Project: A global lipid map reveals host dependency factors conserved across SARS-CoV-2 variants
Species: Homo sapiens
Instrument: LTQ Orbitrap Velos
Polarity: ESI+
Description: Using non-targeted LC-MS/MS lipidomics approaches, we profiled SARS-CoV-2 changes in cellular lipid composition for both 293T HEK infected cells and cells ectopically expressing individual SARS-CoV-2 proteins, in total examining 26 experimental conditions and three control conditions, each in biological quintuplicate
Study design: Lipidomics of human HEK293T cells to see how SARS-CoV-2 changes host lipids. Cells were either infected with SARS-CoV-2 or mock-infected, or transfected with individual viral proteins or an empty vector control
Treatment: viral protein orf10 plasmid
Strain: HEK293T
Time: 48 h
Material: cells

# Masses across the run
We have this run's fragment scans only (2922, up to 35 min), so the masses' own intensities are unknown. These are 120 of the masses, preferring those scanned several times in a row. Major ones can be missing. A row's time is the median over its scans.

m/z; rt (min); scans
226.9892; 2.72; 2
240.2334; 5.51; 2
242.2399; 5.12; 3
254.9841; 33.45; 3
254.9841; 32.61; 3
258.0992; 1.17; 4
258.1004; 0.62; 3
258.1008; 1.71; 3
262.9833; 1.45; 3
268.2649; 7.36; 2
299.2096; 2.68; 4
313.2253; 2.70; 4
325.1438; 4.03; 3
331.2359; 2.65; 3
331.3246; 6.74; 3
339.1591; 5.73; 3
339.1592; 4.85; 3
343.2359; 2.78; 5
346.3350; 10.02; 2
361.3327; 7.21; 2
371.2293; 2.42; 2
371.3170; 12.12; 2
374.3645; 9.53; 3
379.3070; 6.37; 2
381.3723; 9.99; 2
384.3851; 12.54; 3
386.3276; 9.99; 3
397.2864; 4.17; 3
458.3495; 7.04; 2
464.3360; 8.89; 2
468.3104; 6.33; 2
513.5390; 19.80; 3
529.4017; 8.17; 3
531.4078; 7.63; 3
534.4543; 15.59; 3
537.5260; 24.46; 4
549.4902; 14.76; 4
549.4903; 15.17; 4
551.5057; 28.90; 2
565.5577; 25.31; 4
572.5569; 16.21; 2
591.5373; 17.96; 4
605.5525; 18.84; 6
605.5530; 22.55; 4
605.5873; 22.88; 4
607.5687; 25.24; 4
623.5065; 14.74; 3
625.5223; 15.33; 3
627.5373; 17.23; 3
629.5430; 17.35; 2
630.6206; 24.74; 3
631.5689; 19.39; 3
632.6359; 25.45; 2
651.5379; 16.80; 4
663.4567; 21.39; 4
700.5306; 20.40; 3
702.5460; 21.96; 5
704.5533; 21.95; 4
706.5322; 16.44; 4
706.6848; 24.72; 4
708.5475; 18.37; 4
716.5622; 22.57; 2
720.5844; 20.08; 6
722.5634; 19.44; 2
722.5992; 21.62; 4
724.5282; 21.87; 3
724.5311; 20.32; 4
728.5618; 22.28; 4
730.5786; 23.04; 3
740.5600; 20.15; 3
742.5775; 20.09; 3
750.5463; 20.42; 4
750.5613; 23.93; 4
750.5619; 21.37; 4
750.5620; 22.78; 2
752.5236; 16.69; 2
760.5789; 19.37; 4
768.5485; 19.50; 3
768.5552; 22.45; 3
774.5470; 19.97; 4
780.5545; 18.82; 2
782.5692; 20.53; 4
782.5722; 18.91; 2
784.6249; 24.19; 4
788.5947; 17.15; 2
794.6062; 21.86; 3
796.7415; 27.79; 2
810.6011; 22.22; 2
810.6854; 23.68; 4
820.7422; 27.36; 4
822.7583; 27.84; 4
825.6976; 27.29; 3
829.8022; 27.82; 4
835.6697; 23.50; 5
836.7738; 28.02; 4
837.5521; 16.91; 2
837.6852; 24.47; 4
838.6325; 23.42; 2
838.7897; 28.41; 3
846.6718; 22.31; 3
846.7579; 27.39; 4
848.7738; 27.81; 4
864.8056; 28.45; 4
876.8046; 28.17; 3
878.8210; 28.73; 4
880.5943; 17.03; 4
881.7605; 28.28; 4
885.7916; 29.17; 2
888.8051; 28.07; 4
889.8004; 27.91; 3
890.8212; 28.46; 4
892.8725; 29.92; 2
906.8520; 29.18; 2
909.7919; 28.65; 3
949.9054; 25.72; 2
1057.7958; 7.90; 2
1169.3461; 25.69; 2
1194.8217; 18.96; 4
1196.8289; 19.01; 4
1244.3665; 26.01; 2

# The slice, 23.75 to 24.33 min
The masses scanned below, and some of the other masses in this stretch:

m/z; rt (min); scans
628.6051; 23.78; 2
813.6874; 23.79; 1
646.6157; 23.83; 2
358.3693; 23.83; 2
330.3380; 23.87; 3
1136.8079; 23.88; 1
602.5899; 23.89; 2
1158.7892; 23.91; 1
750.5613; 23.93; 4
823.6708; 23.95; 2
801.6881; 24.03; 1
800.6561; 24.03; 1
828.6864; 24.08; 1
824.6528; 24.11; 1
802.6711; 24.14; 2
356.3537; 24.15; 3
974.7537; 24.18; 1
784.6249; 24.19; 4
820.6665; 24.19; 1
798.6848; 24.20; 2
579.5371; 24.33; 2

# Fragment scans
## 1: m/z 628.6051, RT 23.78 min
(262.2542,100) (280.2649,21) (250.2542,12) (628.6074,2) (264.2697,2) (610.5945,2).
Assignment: Ion formula C42H78NO2+; adduct and structure open.
Peak assignments: 250.2542 C17H32N+; 262.2542 C18H32N+; 280.2649 C18H34NO+; 628.6074 C42H78NO2+ precursor

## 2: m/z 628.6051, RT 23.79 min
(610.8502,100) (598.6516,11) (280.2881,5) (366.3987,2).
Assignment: Ion formula C42H78NO2+; adduct and structure open. This scan alone may not settle the call. Some main peaks are unassigned, so the spectrum may be mixed.

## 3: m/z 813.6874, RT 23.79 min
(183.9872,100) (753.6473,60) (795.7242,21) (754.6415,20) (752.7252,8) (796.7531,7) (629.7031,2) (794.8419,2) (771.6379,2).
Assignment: Ion formula probably C47H94N2O6P+. This scan alone may not settle the call.

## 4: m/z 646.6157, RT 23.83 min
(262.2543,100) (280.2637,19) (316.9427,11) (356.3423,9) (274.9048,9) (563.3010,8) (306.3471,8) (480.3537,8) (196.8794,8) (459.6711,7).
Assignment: Ion C42H80NO3+, likely [M+H]+ of C42H79NO3; structure open.
Peak assignments: 262.2543 C18H32N+

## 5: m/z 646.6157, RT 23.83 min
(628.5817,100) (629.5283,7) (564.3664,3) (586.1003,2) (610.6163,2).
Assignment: Ion formula probably C42H80NO3+.
Peak assignments: 628.5817 C42H76O3+•

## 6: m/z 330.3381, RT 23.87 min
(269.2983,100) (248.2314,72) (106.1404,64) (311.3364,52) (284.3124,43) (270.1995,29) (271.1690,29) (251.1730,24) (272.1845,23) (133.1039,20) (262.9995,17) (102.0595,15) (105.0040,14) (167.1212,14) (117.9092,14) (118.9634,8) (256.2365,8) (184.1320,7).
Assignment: Ion formula probably C20H44NO2+. Some main peaks are unassigned, so the spectrum may be mixed.

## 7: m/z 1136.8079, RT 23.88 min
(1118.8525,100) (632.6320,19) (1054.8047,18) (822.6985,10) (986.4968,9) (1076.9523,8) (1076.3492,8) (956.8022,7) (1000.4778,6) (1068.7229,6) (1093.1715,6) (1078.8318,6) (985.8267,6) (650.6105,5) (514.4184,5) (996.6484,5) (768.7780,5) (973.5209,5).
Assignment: Ion formula probably C60H114NO18+.

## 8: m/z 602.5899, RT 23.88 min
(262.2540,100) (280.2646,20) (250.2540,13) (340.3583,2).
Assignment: Ion formula C40H76NO2+; adduct and structure open.
Peak assignments: 250.2540 C17H32N+; 262.2540 C18H32N+; 280.2646 C18H34NO+

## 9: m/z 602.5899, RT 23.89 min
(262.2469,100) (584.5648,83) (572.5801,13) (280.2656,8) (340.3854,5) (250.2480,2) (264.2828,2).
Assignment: Ion formula C40H76NO2+; adduct and structure open. This scan alone may not settle the call. Some main peaks are unassigned, so the spectrum may be mixed.

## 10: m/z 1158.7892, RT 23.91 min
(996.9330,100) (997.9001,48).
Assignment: Ion formula probably C60H113NNaO18+. This ion alone may not settle the call.

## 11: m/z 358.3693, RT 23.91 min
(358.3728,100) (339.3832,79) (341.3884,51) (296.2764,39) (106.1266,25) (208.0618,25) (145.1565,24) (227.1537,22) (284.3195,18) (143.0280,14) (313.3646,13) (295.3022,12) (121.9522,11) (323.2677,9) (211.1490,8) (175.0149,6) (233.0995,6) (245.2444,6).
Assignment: Ion formula probably C22H48NO2+.

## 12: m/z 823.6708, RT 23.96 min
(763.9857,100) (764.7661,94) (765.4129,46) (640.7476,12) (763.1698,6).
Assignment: Ion formula C46H93N2NaO6P+; adduct and structure open. This scan alone may not settle the call. Some main peaks are unassigned, so the spectrum may be mixed.

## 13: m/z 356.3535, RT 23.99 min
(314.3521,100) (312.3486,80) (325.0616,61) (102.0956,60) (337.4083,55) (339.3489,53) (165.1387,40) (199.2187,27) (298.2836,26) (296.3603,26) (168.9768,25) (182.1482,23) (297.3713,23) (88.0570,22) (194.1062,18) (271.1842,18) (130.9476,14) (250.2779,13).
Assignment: Ion formula probably C22H46NO2+. Some main peaks are unassigned, so the spectrum may be mixed.

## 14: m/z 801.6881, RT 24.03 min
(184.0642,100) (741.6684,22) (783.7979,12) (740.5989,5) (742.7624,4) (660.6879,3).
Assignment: Ion formula probably C46H94N2O6P+. This scan alone may not settle the call.

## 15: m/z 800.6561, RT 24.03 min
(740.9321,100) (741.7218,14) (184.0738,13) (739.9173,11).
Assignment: Ion formula probably C46H91NO7P+. Some main peaks are unassigned, so the spectrum may be mixed.

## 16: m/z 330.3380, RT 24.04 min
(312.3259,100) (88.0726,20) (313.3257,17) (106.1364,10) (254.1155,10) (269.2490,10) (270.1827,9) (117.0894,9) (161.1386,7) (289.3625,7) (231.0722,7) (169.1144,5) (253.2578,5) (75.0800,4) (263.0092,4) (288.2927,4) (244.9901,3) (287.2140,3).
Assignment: Ion formula C20H44NO2+; adduct and structure open.

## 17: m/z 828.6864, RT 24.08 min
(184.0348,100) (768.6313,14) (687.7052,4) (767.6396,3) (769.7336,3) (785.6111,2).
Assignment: Ion formula probably C48H95NO7P+. This scan alone may not settle the call.

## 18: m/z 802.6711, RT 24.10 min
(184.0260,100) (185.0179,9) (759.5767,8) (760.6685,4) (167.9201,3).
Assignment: Ion formula probably C46H93NO7P+. This scan alone may not settle the call.

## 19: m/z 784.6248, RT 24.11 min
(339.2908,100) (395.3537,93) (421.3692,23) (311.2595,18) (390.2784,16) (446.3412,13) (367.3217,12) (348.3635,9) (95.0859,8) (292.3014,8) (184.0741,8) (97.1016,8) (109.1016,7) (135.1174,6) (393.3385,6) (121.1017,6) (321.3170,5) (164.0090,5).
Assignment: [M+H]+ of PE O-40:3, C45H86NO7P.
Peak assignments: 95.0859 C7H11+; 97.1016 C7H13+; 109.1016 C8H13+; 121.1017 C9H13+; 135.1174 C10H15+; 184.0741 C5H15NO4P+; 292.3014 C20H38N+; 311.2595 C19H35O3+; 321.3170 C22H41O+; 339.2908 C21H39O3+; 348.3635 C24H46N+; 367.3217 C23H43O3+; 390.2784 C20H41NO4P+; 393.3385 C25H45O3+; 395.3537 C25H47O3+; 421.3692 C27H49O3+; 446.3412 C24H49NO4P+

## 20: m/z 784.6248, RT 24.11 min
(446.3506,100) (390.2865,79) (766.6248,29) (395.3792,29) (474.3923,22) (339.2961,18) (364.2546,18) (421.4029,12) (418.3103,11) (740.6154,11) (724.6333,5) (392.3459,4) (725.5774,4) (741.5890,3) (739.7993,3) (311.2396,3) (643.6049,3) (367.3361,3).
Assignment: Ion formula probably C45H87NO7P+.

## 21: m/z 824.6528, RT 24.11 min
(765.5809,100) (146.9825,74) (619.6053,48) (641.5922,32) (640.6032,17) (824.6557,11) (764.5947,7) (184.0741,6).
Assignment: Ion formula probably C46H92NNaO7P+.
Peak assignments: 146.9825 C2H5NaO4P+; 619.6053 C41H79O3+; 640.6032 C41H79NNaO2+; 764.5947 C43H84NNaO6P+ (loss of C3H8O); 765.5809 C43H83NaO7P+ (loss of C3H9N); 824.6557 C46H92NNaO7P+ precursor

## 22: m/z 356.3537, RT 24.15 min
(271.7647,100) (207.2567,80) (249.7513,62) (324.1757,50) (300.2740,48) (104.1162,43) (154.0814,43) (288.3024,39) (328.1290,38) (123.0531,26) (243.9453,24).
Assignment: Ion formula probably C22H46NO2+. Some main peaks are unassigned, so the spectrum may be mixed.

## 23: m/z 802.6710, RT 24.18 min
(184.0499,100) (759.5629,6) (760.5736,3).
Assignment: Ion formula probably C46H93NO7P+. This scan alone may not settle the call.

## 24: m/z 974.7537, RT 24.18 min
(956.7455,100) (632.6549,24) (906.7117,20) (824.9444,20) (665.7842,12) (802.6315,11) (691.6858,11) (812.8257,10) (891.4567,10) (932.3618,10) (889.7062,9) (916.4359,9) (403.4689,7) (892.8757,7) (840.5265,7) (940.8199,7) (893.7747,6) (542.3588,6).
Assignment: Likely the lipid Hex2Cer 42:1;O2 (C54H103NO13, [M+H]+).
Peak assignments: 956.7455 C54H102NO12+ (loss of H2O)

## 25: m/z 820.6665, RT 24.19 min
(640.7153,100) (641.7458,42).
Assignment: Ion formula probably C47H91NNaO8+. This ion alone may not settle the call.

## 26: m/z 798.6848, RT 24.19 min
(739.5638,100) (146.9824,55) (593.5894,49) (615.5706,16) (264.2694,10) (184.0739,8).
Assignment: Ion formula probably C47H92NO8+. This scan alone may not settle the call.

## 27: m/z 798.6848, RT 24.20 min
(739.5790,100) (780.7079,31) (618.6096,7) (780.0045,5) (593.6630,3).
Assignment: Ion formula probably C47H92NO8+. This scan alone may not settle the call. Some main peaks are unassigned, so the spectrum may be mixed.

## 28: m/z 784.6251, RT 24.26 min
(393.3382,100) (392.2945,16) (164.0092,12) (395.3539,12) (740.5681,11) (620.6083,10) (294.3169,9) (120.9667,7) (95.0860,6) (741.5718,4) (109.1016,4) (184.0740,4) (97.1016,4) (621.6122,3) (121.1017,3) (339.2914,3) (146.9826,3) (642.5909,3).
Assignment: Ion C45H87NO7P+, likely [M+H]+ of C45H86NO7P; structure open. Class: Glycerophospholipids.
Peak assignments: 95.0860 C7H11+; 109.1016 C8H13+; 294.3169 C20H40N+; 392.2945 C20H43NO4P+; 393.3382 C25H45O3+; 395.3539 C25H47O3+

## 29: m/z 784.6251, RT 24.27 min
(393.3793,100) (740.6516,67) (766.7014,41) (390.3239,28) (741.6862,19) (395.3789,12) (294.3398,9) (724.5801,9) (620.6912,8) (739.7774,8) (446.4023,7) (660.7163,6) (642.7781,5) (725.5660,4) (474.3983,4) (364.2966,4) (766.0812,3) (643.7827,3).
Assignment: Ion formula probably C45H87NO7P+. Some main peaks are unassigned, so the spectrum may be mixed.

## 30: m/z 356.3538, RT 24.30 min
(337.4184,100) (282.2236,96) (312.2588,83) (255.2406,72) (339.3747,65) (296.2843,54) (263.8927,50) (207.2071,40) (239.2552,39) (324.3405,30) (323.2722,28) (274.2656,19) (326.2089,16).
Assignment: Ion formula C22H46NO2+; adduct and structure open. Some main peaks are unassigned, so the spectrum may be mixed.

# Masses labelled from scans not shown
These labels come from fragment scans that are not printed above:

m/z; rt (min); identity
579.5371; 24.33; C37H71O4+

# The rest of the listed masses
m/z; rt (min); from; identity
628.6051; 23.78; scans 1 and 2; C42H78NO2+
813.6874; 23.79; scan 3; tentatively C47H94N2O6P+
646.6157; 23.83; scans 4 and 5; probably C42H79NO3 [M+H]+
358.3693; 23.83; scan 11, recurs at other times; tentatively C22H48NO2+ (perhaps background, or a peak's tail)
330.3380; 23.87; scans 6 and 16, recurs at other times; tentatively C20H44NO2+ (the spectrum may be mixed) (perhaps background, or a peak's tail)
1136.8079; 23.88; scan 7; tentatively C60H114NO18+
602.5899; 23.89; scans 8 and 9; C40H76NO2+
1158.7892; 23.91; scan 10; tentatively C60H113NNaO18+
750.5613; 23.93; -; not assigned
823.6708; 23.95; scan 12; probably C46H93N2NaO6P+ (the spectrum may be mixed)
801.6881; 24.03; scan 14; tentatively C46H94N2O6P+
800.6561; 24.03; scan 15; tentatively C46H91NO7P+ (the spectrum may be mixed)
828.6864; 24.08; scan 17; tentatively C48H95NO7P+
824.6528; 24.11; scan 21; tentatively C46H92NNaO7P+
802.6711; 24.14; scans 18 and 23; tentatively C46H93NO7P+
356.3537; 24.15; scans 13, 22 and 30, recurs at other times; tentatively C22H46NO2+ (the spectrum may be mixed) (perhaps background, or a peak's tail)
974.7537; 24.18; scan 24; likely Hex2Cer 42:1;O2, C54H103NO13 [M+H]+
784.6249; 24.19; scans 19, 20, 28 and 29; PE O-40:3, C45H86NO7P [M+H]+
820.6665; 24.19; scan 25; tentatively C47H91NNaO8+
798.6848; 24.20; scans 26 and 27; tentatively C47H92NO8+